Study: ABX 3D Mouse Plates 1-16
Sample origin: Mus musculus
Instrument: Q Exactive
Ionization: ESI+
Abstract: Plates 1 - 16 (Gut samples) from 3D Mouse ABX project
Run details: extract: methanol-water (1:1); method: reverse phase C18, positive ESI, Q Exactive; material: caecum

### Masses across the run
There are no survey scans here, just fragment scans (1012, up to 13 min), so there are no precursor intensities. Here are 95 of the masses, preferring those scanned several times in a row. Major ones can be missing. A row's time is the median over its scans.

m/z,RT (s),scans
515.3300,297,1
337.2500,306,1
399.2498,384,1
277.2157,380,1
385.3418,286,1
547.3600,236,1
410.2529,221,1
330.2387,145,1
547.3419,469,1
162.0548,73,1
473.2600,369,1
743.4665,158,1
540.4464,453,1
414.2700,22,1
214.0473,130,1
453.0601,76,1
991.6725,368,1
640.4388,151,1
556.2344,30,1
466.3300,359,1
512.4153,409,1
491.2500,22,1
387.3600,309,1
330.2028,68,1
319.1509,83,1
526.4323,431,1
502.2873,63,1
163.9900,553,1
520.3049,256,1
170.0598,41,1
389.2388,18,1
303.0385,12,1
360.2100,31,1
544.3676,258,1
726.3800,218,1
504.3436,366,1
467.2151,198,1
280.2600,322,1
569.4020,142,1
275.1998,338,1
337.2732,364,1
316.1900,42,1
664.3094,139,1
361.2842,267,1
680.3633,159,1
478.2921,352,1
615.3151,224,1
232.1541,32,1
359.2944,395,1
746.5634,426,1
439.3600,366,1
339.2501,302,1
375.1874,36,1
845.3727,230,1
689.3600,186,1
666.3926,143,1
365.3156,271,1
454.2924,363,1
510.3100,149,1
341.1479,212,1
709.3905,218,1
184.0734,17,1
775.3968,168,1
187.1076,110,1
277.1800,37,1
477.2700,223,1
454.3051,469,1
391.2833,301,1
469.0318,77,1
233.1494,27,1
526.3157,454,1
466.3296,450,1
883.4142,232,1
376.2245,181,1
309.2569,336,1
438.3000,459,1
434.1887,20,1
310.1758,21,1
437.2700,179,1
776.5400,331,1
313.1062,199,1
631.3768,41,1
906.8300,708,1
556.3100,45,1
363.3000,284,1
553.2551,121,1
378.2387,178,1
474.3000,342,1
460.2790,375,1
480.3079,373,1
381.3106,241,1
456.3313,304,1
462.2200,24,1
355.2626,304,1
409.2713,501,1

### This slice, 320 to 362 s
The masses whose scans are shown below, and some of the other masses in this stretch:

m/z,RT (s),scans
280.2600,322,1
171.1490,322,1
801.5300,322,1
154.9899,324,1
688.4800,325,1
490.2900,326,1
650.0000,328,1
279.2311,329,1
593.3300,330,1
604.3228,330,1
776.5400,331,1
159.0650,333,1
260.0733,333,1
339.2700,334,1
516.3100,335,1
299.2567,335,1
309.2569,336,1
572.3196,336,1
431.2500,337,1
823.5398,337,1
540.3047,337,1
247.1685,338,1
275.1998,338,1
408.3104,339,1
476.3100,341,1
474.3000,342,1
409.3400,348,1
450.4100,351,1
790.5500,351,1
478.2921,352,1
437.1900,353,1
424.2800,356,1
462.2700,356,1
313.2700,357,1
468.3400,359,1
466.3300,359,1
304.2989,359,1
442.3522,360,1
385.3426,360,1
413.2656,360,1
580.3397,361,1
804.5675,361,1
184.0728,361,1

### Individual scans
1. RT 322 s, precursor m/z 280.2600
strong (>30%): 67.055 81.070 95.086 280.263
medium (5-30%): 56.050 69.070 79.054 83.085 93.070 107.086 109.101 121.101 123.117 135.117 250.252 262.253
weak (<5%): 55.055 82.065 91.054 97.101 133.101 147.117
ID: By mass alone: 79.054 C6H7+, 69.070 C5H9+, 67.055 C5H7+, 56.050 C3H6N+, 55.055 C4H7+.

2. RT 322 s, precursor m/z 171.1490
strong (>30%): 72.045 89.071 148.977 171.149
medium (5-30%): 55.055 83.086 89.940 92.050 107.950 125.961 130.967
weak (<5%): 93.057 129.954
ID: Tentatively 3-Cyclohexyl-1,1-dimethylurea, CN(C)C(=O)NC1CCCCC1 or a related isomer (C9H18N2O, [M+H]+). (p = 0.65).
Candidates for C9H18N2O [M+H]+, with the chance of each: 3-Cyclohexyl-1,1-dimethylurea, CN(C)C(=O)NC1CCCCC1 (0.35); not listed (0.65)
Assigned peaks: 171.149 precursor; 92.050 C6H6N+; 89.071 C3H9N2O+; 83.086 C6H11+; 72.045 C3H6NO+; 55.055 C4H7+

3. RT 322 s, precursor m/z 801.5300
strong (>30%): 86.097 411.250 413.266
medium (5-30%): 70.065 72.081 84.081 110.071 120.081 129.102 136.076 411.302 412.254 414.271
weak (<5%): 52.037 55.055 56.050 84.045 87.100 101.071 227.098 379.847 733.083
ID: By mass alone: 136.076 C8H10NO+, 120.081 C8H10N+, 110.071 C5H8N3+, 86.097 C5H12N+, 84.081 C5H10N+, 72.081 C4H10N+, 70.065 C4H8N+.

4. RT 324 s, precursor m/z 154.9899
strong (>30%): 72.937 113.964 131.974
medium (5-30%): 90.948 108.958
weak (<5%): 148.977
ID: Reads as inorganic or metal-containing ion. (p = 0.80)

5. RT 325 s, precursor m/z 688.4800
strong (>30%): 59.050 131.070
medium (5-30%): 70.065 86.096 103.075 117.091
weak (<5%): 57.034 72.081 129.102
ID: Tentative composition C33H70NO13+. A better scan would help confirm this. (p = 0.56).
Assigned peaks: 131.070 C6H11O3+; 117.091 C6H13O2+; 103.075 C5H11O2+; 59.050 C3H7O+; 57.034 C3H5O+

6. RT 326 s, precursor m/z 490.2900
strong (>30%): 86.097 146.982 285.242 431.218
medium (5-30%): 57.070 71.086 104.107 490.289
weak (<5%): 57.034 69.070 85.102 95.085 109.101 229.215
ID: Tentatively the lipid LPC 14:0 (C22H46NO7P, [M+Na]+). (p = 0.67).
Assigned peaks: 490.289 precursor; 431.218 C19H37NaO7P+; 285.242 C17H33O3+; 229.215 C14H29O2+; 146.982 C2H5NaO4P+; 104.107 C5H14NO+; 95.085 C7H11+; 86.097 C5H12N+; 71.086 C5H11+; 57.070 C4H9+

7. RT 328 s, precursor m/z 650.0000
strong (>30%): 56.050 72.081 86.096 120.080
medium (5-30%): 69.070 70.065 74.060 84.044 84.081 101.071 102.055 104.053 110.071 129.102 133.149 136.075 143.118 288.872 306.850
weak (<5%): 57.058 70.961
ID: By mass alone: 143.118 C7H15N2O+, 120.080 C8H10N+, 110.071 C5H8N3+, 102.055 C4H8NO2+, 101.071 C4H9N2O+, 86.096 C5H12N+, 84.081 C5H10N+, 84.044 C4H6NO+, 74.060 C3H8NO+, 72.081 C4H10N+, 70.065 C4H8N+, 69.070 C5H9+, 56.050 C3H6N+.

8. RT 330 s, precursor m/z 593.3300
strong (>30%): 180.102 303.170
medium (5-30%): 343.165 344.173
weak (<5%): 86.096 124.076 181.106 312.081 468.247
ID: [M+H]+ of C33H44N4O6; best candidate, uncertain: Urobilinogen, CCC1=C(C)C(Cc2[nH]c(Cc3[nH]c(CC4NC(=O)C(C)=C4CC)c(C)c3CCC(=O)O)c(CCC(=O)O)c2C)NC1=O. (p = 0.69).
Candidates for C33H44N4O6 [M+H]+, with the chance of each: Urobilinogen, CCC1=C(C)C(Cc2[nH]c(Cc3[nH]c(CC4NC(=O)C(C)=C4CC)c(C)c3CCC(=O)O)c(CCC(=O)O)c2C)NC1=O (0.69); CCC1=C(C)C(Cc2[nH]c(Cc3[nH]c(CC4NC(=O)C(CC)=C4C)c(C)c3CCC(=O)O)c(CCC(=O)O)c2C)NC1=O (0.06); not listed (0.25)
Assigned peaks: 344.173 C19H24N2O4+•; 343.165 C19H23N2O4+; 303.170 C17H23N2O3+; 180.102 C10H14NO2+

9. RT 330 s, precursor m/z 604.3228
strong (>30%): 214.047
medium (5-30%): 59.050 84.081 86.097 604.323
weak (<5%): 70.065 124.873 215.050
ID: C34H47NNaO7+; most likely C34H47NO7 as [M+Na]+. No structure assigned. A better scan would help confirm this. (p = 0.75).
Candidates for C34H47NO7 [M+Na]+, with the chance of each: CC(CCC(=O)O)C1CCC2C3C(O)CC4CC(OC(=O)CC5C(=O)Nc6ccccc65)CCC4(C)C3CC(O)C12C (in silico) (0.12); not listed (0.88)
Assigned peaks: 604.323 precursor; 214.047 C10H9NNaO3+; 86.097 C5H12N+; 84.081 C5H10N+; 70.065 C4H8N+; 59.050 C3H7O+

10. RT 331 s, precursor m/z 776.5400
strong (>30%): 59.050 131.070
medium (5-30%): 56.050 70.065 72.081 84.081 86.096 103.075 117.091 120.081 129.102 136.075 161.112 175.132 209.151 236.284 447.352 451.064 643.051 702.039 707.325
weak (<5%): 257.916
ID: By mass alone: 131.070 C6H11O3+, 120.081 C8H10N+, 117.091 C6H13O2+, 103.075 C5H11O2+, 86.096 C5H12N+, 84.081 C5H10N+, 72.081 C4H10N+, 70.065 C4H8N+, 59.050 C3H7O+, 56.050 C3H6N+.

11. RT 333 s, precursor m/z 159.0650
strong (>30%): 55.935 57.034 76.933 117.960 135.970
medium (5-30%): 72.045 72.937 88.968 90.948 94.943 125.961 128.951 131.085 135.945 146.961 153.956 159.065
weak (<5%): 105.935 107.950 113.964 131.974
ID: C7H11O4+; most likely C7H10O4 as [M+H]+. No structure assigned. Some main peaks are unassigned, so the spectrum may be mixed.

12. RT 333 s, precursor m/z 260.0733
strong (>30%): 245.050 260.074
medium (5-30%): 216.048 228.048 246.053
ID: Tentative composition C14H14NO2S+. (p = 0.53).
Assigned peaks: 260.074 precursor; 245.050 C13H11NO2S+•; 228.048 C13H10NOS+; 216.048 C12H10NOS+

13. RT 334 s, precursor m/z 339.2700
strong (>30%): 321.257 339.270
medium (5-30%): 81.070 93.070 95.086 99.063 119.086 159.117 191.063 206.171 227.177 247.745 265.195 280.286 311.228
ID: By mass alone: 159.117 C12H15+, 119.086 C9H11+, 95.086 C7H11+, 93.070 C7H9+, 81.070 C6H9+.

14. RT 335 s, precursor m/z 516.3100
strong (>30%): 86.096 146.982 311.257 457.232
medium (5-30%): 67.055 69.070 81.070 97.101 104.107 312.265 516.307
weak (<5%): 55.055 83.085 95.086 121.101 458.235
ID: Tentative composition C26H47NO7P+. A better scan would help confirm this.

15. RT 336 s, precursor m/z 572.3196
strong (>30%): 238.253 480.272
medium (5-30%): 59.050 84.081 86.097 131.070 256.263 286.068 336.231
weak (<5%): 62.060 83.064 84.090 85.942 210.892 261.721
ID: By mass alone: 131.070 C6H11O3+, 86.097 C5H12N+, 84.081 C5H10N+, 59.050 C3H7O+. Candidate ion formulas, none certain: C32H46NO8+, score 0.15.

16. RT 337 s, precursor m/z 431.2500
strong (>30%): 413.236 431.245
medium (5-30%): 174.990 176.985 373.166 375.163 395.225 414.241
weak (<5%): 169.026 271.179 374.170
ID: Candidate ion formulas, none certain: C18H39O11+, score 0.08.

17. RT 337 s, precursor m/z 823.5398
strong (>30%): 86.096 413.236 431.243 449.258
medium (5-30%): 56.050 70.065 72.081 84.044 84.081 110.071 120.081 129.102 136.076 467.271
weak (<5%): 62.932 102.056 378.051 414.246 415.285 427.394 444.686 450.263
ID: By mass alone: 136.076 C8H10NO+, 120.081 C8H10N+, 110.071 C5H8N3+, 86.096 C5H12N+, 84.081 C5H10N+, 84.044 C4H6NO+, 72.081 C4H10N+, 70.065 C4H8N+, 56.050 C3H6N+.

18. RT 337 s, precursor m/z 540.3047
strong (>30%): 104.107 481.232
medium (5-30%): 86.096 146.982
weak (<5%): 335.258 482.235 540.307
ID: C26H48NNaO7P+; most likely C26H48NO7P as [M+Na]+. No structure assigned. (p = 0.99).
Assigned peaks: 540.307 precursor; 481.232 C23H39NaO7P+; 146.982 C2H5NaO4P+; 104.107 C5H14NO+; 86.096 C5H12N+

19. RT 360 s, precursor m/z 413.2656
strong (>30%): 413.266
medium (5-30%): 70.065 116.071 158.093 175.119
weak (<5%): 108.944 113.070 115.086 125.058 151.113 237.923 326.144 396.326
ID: By mass alone: 158.093 C6H12N3O2+, 116.071 C5H10NO2+, 115.086 C5H11N2O+, 113.070 C5H9N2O+, 70.065 C4H8N+. Candidate ion formulas, none certain: C22H33N6O2+, score 0.18.

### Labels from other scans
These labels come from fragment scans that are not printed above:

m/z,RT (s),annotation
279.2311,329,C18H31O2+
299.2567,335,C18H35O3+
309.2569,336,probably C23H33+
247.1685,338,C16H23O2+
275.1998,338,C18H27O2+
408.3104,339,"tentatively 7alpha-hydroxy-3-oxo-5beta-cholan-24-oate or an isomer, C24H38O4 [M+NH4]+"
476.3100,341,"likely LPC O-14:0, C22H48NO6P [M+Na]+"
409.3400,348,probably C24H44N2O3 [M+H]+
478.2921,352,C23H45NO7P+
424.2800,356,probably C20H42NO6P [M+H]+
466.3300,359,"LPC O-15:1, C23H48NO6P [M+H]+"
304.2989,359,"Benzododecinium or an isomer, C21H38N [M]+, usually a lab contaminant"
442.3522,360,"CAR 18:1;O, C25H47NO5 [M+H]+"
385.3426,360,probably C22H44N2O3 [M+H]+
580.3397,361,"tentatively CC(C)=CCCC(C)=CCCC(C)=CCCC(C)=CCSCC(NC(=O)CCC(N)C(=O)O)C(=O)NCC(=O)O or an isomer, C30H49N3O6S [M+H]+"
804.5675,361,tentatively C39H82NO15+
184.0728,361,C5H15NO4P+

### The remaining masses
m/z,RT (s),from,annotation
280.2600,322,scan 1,unknown
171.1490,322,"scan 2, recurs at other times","tentatively 3-Cyclohexyl-1,1-dimethylurea or an isomer, C9H18N2O [M+H]+ (perhaps background, or a peak's tail)"
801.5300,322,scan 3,unknown
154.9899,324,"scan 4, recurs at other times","probably an inorganic or metal-containing ion (perhaps background, or a peak's tail)"
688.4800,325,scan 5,tentatively C33H70NO13+
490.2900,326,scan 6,"tentatively LPC 14:0, C22H46NO7P [M+Na]+"
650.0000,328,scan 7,unknown
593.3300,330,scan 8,"tentatively Urobilinogen, C33H44N4O6 [M+H]+"
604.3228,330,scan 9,probably C34H47NO7 [M+Na]+
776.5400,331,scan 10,unknown
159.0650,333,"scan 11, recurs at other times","probably C7H10O4 [M+H]+ (the spectrum may be mixed) (perhaps background, or a peak's tail)"
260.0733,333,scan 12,tentatively C14H14NO2S+
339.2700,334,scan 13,unknown
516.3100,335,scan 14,tentatively C26H47NO7P+
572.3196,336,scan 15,unknown
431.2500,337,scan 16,unknown
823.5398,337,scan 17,unknown
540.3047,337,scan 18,probably C26H48NO7P [M+Na]+
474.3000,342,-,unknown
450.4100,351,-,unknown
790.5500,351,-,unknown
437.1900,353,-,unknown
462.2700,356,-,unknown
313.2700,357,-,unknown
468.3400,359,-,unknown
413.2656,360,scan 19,unknown